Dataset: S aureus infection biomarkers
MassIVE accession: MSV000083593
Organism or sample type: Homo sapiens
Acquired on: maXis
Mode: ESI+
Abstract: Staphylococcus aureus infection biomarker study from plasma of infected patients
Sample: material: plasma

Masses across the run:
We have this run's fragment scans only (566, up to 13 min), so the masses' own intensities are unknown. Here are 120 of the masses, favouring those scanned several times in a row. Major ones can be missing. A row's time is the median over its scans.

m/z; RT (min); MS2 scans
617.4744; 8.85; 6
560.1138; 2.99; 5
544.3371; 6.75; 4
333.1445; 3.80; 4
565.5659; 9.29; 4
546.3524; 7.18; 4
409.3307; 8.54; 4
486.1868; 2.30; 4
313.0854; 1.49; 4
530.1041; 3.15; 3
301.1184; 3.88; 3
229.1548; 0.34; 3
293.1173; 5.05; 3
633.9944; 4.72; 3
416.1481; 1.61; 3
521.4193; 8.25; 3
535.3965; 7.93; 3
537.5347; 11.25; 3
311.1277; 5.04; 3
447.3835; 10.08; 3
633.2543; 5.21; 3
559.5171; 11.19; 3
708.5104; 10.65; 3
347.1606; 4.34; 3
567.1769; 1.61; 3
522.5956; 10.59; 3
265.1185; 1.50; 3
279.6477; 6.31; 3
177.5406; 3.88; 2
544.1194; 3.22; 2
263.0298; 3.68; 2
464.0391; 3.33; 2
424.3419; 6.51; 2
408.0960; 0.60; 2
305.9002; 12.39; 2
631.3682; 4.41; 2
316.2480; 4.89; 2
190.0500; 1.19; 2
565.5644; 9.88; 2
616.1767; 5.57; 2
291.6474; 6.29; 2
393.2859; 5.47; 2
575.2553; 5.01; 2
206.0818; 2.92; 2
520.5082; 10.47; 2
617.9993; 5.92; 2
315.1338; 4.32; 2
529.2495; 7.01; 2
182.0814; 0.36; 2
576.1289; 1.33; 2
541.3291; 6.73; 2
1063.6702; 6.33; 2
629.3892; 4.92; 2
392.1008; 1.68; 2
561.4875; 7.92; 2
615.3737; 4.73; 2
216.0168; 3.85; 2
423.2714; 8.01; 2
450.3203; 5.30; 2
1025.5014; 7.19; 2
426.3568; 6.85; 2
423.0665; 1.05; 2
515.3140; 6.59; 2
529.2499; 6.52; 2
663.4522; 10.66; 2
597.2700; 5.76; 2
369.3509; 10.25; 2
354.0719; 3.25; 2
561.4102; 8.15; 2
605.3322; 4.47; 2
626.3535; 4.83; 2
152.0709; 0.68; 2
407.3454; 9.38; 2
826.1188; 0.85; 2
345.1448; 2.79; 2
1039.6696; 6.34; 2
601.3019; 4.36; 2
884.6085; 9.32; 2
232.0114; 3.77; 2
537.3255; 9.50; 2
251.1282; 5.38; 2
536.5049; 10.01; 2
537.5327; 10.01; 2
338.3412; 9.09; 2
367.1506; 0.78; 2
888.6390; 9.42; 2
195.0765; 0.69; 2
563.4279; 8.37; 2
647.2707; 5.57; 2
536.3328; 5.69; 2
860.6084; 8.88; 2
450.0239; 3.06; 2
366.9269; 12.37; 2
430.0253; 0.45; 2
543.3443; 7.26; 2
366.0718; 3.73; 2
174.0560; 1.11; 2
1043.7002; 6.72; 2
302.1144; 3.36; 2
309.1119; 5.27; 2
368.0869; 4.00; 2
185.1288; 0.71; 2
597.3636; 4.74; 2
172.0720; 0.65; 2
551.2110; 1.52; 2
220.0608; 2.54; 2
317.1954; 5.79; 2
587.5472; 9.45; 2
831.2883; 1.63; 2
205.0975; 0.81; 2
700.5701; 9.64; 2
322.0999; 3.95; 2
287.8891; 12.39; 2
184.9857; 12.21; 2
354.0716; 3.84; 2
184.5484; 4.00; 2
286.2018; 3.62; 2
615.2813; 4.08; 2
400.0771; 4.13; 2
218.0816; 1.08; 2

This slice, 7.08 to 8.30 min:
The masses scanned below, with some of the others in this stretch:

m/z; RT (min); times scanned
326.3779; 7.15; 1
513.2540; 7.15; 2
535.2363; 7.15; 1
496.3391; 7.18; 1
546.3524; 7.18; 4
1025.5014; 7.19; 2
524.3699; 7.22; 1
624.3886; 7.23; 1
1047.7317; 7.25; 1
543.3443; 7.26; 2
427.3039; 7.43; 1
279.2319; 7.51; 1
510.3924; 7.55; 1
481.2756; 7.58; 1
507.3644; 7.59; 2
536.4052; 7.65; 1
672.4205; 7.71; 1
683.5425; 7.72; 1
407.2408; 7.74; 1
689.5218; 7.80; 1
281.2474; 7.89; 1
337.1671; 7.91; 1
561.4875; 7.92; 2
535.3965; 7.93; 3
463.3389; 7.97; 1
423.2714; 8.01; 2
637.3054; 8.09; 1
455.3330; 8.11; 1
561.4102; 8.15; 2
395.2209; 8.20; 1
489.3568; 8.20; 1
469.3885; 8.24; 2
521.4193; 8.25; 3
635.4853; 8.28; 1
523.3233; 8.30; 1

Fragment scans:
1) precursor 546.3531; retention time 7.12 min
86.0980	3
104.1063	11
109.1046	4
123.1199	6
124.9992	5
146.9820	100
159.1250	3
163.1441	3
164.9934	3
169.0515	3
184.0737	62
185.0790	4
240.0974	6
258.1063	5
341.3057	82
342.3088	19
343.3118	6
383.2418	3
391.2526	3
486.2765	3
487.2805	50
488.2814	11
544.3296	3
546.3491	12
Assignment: Likely the lipid LPC 18:0 (C26H54NO7P, [M+Na]+). Estimated probability 0.78.
Peak assignments: 546.3491 = precursor; 487.2805 = C23H45NaO7P+ (loss of C3H9N); 341.3057 = C21H41O3+; 146.9820 = C2H5NaO4P+; 104.1063 = C5H14NO+

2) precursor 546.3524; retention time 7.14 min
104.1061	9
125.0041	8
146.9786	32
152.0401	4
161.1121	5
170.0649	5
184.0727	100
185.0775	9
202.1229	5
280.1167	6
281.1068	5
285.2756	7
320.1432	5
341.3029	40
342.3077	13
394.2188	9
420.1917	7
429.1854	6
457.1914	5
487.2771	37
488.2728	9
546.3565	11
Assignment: Composition C28H53NO7P+; not identified further. A better scan would help confirm this.

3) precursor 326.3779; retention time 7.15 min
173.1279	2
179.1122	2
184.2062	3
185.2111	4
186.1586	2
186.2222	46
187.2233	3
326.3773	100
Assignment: Didecyl-dimethylammonium, CCCCCCCCCC[N+](C)(C)CCCCCCCCCC or a close isomer (C22H48N, [M]+). Estimated probability 0.95.
Peak assignments: 326.3773 = precursor; 186.2222 = C12H28N+ (loss of C10H20); 184.2062 = C12H26N+ (loss of C10H22)

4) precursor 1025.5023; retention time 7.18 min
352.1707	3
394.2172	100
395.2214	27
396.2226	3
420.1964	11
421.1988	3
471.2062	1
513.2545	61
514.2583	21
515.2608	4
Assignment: Likely formula C32H33FN2O3 ([2M+H]+, ion C64H67F2N4O6+). Estimated probability 0.86. Class: Pyrroles. Another ion of the same compound would help confirm this.

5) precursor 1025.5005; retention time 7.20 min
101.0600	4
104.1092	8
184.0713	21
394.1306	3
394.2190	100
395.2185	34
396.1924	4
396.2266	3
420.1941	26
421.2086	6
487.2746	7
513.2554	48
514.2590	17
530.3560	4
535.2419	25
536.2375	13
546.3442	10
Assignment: Likely formula C32H33FN2O3 ([2M+H]+, ion C64H67F2N4O6+). Another ion of the same compound would help confirm this. Estimated probability 0.85.
Peak assignments: 184.0713 = C7H10N3O3+

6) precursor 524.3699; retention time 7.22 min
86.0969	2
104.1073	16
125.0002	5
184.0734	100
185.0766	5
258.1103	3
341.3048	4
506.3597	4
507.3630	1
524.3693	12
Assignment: Comes out with scan 1, and the two masses fit one molecule, C26H54NO7P, as [M+Na]+ there and [M+H]+ here. LPC 18:0, C26H54NO7P, [M+H]+; lysophosphatidylcholine by its class-specific fragments. Branching and the place of the chain on the backbone are not determined.
Peak assignments: 524.3693 = precursor; 184.0734 = C5H15NO4P+; 125.0002 = C2H6O4P+; 104.1073 = C5H14NO+

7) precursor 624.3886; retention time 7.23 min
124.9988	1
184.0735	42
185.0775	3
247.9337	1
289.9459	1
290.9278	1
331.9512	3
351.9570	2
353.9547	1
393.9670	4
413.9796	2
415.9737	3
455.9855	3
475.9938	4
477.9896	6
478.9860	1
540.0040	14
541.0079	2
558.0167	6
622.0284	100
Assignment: Best ion formula, uncertain: C30H59NO10P+. Much of the strong signal is not assigned to this ion.

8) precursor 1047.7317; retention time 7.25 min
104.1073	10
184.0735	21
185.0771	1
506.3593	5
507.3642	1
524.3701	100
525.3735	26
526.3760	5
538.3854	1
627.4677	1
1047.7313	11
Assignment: Appears at about the same time as scan 1, and the two masses fit one molecule, C26H54NO7P, as [M+Na]+ there and [2M+H]+ here. The ion is then C52H109N2O14P2+.

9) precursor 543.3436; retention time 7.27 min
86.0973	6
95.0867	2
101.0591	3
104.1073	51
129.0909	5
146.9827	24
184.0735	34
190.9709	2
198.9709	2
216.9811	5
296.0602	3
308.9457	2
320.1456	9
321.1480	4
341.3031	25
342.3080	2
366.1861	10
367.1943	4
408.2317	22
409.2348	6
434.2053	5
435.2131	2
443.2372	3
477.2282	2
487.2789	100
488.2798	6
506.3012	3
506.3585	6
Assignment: Fragments with one fitting formula: 104.1073 C5H14NO+, 86.0973 C5H12N+. Commonly read as 104.1073 (choline), though other structures fit.

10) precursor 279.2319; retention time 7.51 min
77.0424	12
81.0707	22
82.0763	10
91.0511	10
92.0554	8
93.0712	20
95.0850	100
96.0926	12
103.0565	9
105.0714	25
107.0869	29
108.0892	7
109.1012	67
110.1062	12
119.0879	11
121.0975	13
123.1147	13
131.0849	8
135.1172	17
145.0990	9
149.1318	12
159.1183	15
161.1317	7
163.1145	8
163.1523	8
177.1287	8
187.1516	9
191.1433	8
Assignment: Tentatively the lipid FA 18:3 (C18H30O2, [M+H]+). A better scan would help confirm this. Estimated probability 0.69.
Peak assignments: 191.1433 = C13H19O+ (loss of C5H12O); 177.1287 = C12H17O+ (loss of C6H14O); 149.1318 = C11H17+ (loss of C7H14O2); 135.1172 = C10H15+ (loss of C8H16O2); 131.0849 = C10H11+; 109.1012 = C8H13+ (loss of C10H18O2); 95.0850 = C7H11+ (loss of C11H20O2); 81.0707 = C6H9+ (loss of C12H22O2)

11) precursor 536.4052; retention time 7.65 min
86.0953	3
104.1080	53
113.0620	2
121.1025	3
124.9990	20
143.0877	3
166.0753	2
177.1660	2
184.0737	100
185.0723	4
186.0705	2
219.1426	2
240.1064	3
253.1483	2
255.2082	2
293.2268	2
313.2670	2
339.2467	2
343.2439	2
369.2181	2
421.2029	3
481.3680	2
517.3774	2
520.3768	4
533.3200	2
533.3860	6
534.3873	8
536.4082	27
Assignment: Tentatively the lipid LPC O-20:1 (C28H58NO6P, [M+H]+). Estimated probability 0.54.
Peak assignments: 536.4082 = precursor; 184.0737 = C5H15NO4P+; 104.1080 = C5H14NO+

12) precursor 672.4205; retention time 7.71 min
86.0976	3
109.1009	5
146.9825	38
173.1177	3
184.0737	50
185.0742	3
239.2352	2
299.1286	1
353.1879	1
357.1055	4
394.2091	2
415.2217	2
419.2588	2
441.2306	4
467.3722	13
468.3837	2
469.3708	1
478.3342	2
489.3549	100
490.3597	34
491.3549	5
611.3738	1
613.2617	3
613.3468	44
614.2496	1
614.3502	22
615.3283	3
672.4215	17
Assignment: [M+Na]+ of PC 25:1;O, C33H64NO9P. Estimated probability 0.97.
Peak assignments: 672.4215 = precursor; 613.3468 = C30H55NaO9P+ (loss of C3H9N); 489.3549 = C28H50NaO5+ (loss of C5H14NO4P); 146.9825 = C2H5NaO4P+; 109.1009 = C8H13+

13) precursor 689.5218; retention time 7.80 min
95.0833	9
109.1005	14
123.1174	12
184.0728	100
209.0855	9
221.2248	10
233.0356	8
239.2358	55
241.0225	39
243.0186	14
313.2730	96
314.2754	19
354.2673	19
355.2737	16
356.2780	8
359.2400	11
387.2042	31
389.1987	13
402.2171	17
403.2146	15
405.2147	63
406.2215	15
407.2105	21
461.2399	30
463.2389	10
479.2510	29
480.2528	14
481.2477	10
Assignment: Best ion formula, uncertain: C37H74N2O7P+. A better scan would help confirm this. Estimated probability 0.71.
Peak assignments: 405.2147 = C18H34N2O6P+; 403.2146 = C19H34NO6P+•; 402.2171 = C20H35O6P+•; 389.1987 = C18H32NO6P+•; 313.2730 = C19H37O3+; 241.0225 = C5H10N2O7P+; 184.0728 = C5H15NO4P+; 123.1174 = C9H15+; 109.1005 = C8H13+

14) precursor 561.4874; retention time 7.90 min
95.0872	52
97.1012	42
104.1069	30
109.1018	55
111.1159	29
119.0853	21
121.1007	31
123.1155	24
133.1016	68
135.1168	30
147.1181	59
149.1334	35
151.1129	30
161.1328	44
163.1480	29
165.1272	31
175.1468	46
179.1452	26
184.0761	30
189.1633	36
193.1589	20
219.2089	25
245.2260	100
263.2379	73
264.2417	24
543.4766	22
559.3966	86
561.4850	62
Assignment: Composition C36H65O4+; not identified further. Estimated probability 1.00.
Peak assignments: 561.4850 = precursor; 543.4766 = C36H63O3+ (loss of H2O); 263.2379 = C18H31O+; 245.2260 = C18H29+; 193.1589 = C13H21O+; 189.1633 = C14H21+; 165.1272 = C11H17O+; 163.1480 = C12H19+; 161.1328 = C12H17+; 151.1129 = C10H15O+; 149.1334 = C11H17+; 135.1168 = C10H15+; 133.1016 = C10H13+; 121.1007 = C9H13+; 119.0853 = C9H11+; 109.1018 = C8H13+; 97.1012 = C7H13+

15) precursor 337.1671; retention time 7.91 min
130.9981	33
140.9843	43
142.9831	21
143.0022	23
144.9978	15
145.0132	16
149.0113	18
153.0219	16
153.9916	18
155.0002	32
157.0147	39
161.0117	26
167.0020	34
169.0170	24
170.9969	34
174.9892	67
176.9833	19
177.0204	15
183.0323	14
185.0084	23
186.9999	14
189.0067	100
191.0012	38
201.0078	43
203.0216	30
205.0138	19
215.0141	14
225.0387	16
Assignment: Reads as metal adduct ion. Estimated probability 0.71.

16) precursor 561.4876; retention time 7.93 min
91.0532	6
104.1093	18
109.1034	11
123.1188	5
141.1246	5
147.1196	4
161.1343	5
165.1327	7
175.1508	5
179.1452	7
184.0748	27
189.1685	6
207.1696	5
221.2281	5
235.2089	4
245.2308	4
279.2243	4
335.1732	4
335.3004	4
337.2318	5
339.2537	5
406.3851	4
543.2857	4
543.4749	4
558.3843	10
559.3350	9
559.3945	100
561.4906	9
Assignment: Best ion formula, uncertain: C36H65O4+. Much of the strong signal is not assigned to this ion.

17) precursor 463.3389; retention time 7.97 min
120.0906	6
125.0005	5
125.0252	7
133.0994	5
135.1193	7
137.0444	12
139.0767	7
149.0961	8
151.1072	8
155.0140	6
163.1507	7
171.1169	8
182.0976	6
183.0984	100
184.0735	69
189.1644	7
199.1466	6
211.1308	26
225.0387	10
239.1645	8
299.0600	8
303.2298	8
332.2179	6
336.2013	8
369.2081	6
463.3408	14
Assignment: Fragments with one fitting formula: 171.1169 C13H15+, 151.1072 C5H15N2O3+.

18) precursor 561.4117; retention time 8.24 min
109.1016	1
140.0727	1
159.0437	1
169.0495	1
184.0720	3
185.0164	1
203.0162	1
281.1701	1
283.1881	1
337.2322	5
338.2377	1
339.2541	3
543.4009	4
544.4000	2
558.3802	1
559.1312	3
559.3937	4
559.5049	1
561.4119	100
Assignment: Mass differences fit H2O to 543.4009. Fragments with one fitting formula: 109.1016 C8H13+.

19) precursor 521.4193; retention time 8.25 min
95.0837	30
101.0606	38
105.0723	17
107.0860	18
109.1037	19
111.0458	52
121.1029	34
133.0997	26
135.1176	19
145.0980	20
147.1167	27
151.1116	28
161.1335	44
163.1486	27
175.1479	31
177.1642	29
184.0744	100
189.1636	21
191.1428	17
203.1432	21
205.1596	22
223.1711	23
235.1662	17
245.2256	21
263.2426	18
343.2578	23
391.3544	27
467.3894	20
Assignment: Mass differences fit 3 H2O to 467.3894. Fragments with one fitting formula: 163.1486 C12H19+, 161.1335 C12H17+, 147.1167 C11H15+, 135.1176 C10H15+, 107.0860 C8H11+, 101.0606 C5H9O2+.

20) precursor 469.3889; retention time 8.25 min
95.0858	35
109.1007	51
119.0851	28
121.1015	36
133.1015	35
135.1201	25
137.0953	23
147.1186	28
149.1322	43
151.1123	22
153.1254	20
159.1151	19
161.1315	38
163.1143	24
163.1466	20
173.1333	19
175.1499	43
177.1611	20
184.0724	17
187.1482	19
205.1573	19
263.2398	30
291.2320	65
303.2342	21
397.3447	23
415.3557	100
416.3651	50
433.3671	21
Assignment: Best ion formula, uncertain: C28H53O5+. A better scan would help confirm this.

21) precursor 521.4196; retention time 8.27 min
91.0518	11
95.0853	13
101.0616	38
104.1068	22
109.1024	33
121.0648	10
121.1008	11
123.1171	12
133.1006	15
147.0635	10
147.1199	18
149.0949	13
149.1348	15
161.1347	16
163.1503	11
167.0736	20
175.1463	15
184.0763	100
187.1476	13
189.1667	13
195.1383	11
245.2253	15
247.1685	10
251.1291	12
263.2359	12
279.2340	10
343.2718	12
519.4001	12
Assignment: Fragments with one fitting formula: 133.1006 C10H13+, 123.1171 C9H15+, 121.1008 C9H13+, 104.1068 C5H14NO+, 95.0853 C7H11+. Commonly read as 104.1068 (choline), though other structures fit.

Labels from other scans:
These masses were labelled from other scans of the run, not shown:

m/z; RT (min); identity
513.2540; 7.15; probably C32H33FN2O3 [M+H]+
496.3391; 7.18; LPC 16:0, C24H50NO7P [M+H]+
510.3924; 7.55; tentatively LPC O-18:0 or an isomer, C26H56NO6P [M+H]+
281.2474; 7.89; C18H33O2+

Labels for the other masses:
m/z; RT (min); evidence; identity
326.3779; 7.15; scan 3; Didecyl-dimethylammonium or an isomer, C22H48N [M]+, usually a lab contaminant
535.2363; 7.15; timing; probably [M+Na]+ of the molecule that gives 513.2540 (C32H33FN2O3)
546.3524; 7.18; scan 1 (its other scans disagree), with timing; probably [M+Na]+ of the molecule that gives 524.3699 (LPC 18:0)
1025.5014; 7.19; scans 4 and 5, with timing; probably [2M+H]+ of the molecule that gives 513.2540 (C32H33FN2O3)
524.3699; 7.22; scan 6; LPC 18:0, C26H54NO7P [M+H]+
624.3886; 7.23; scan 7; tentatively C30H59NO10P+ (the spectrum may be mixed)
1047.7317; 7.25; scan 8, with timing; probably [2M+H]+ of the molecule that gives 524.3699 (LPC 18:0)
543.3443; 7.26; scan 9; not assigned
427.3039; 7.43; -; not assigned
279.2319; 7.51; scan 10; tentatively FA 18:3, C18H30O2 [M+H]+
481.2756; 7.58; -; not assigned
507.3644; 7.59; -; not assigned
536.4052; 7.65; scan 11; tentatively LPC O-20:1, C28H58NO6P [M+H]+
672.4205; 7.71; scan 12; PC 25:1;O, C33H64NO9P [M+Na]+
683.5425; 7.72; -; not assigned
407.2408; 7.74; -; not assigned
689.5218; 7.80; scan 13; tentatively C37H74N2O7P+
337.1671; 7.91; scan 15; probably a metal adduct ion
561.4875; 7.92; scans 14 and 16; C36H65O4+
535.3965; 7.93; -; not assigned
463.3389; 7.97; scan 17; not assigned
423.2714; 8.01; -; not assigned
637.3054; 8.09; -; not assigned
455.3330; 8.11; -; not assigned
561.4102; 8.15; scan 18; not assigned
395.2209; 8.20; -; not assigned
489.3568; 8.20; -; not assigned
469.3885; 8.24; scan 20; tentatively C28H53O5+
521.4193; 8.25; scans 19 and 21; not assigned
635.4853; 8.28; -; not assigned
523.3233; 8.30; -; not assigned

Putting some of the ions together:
- At 7.15 min, 3 masses probably come from one molecule, C32H33FN2O3: 513.2540 [M+H]+, 535.2363 [M+Na]+ and 1025.5014 [2M+H]+.
- At 7.22 min, 3 masses probably come from one molecule, LPC 18:0 (C26H54NO7P): 524.3699 [M+H]+, 546.3524 [M+Na]+ and 1047.7317 [2M+H]+.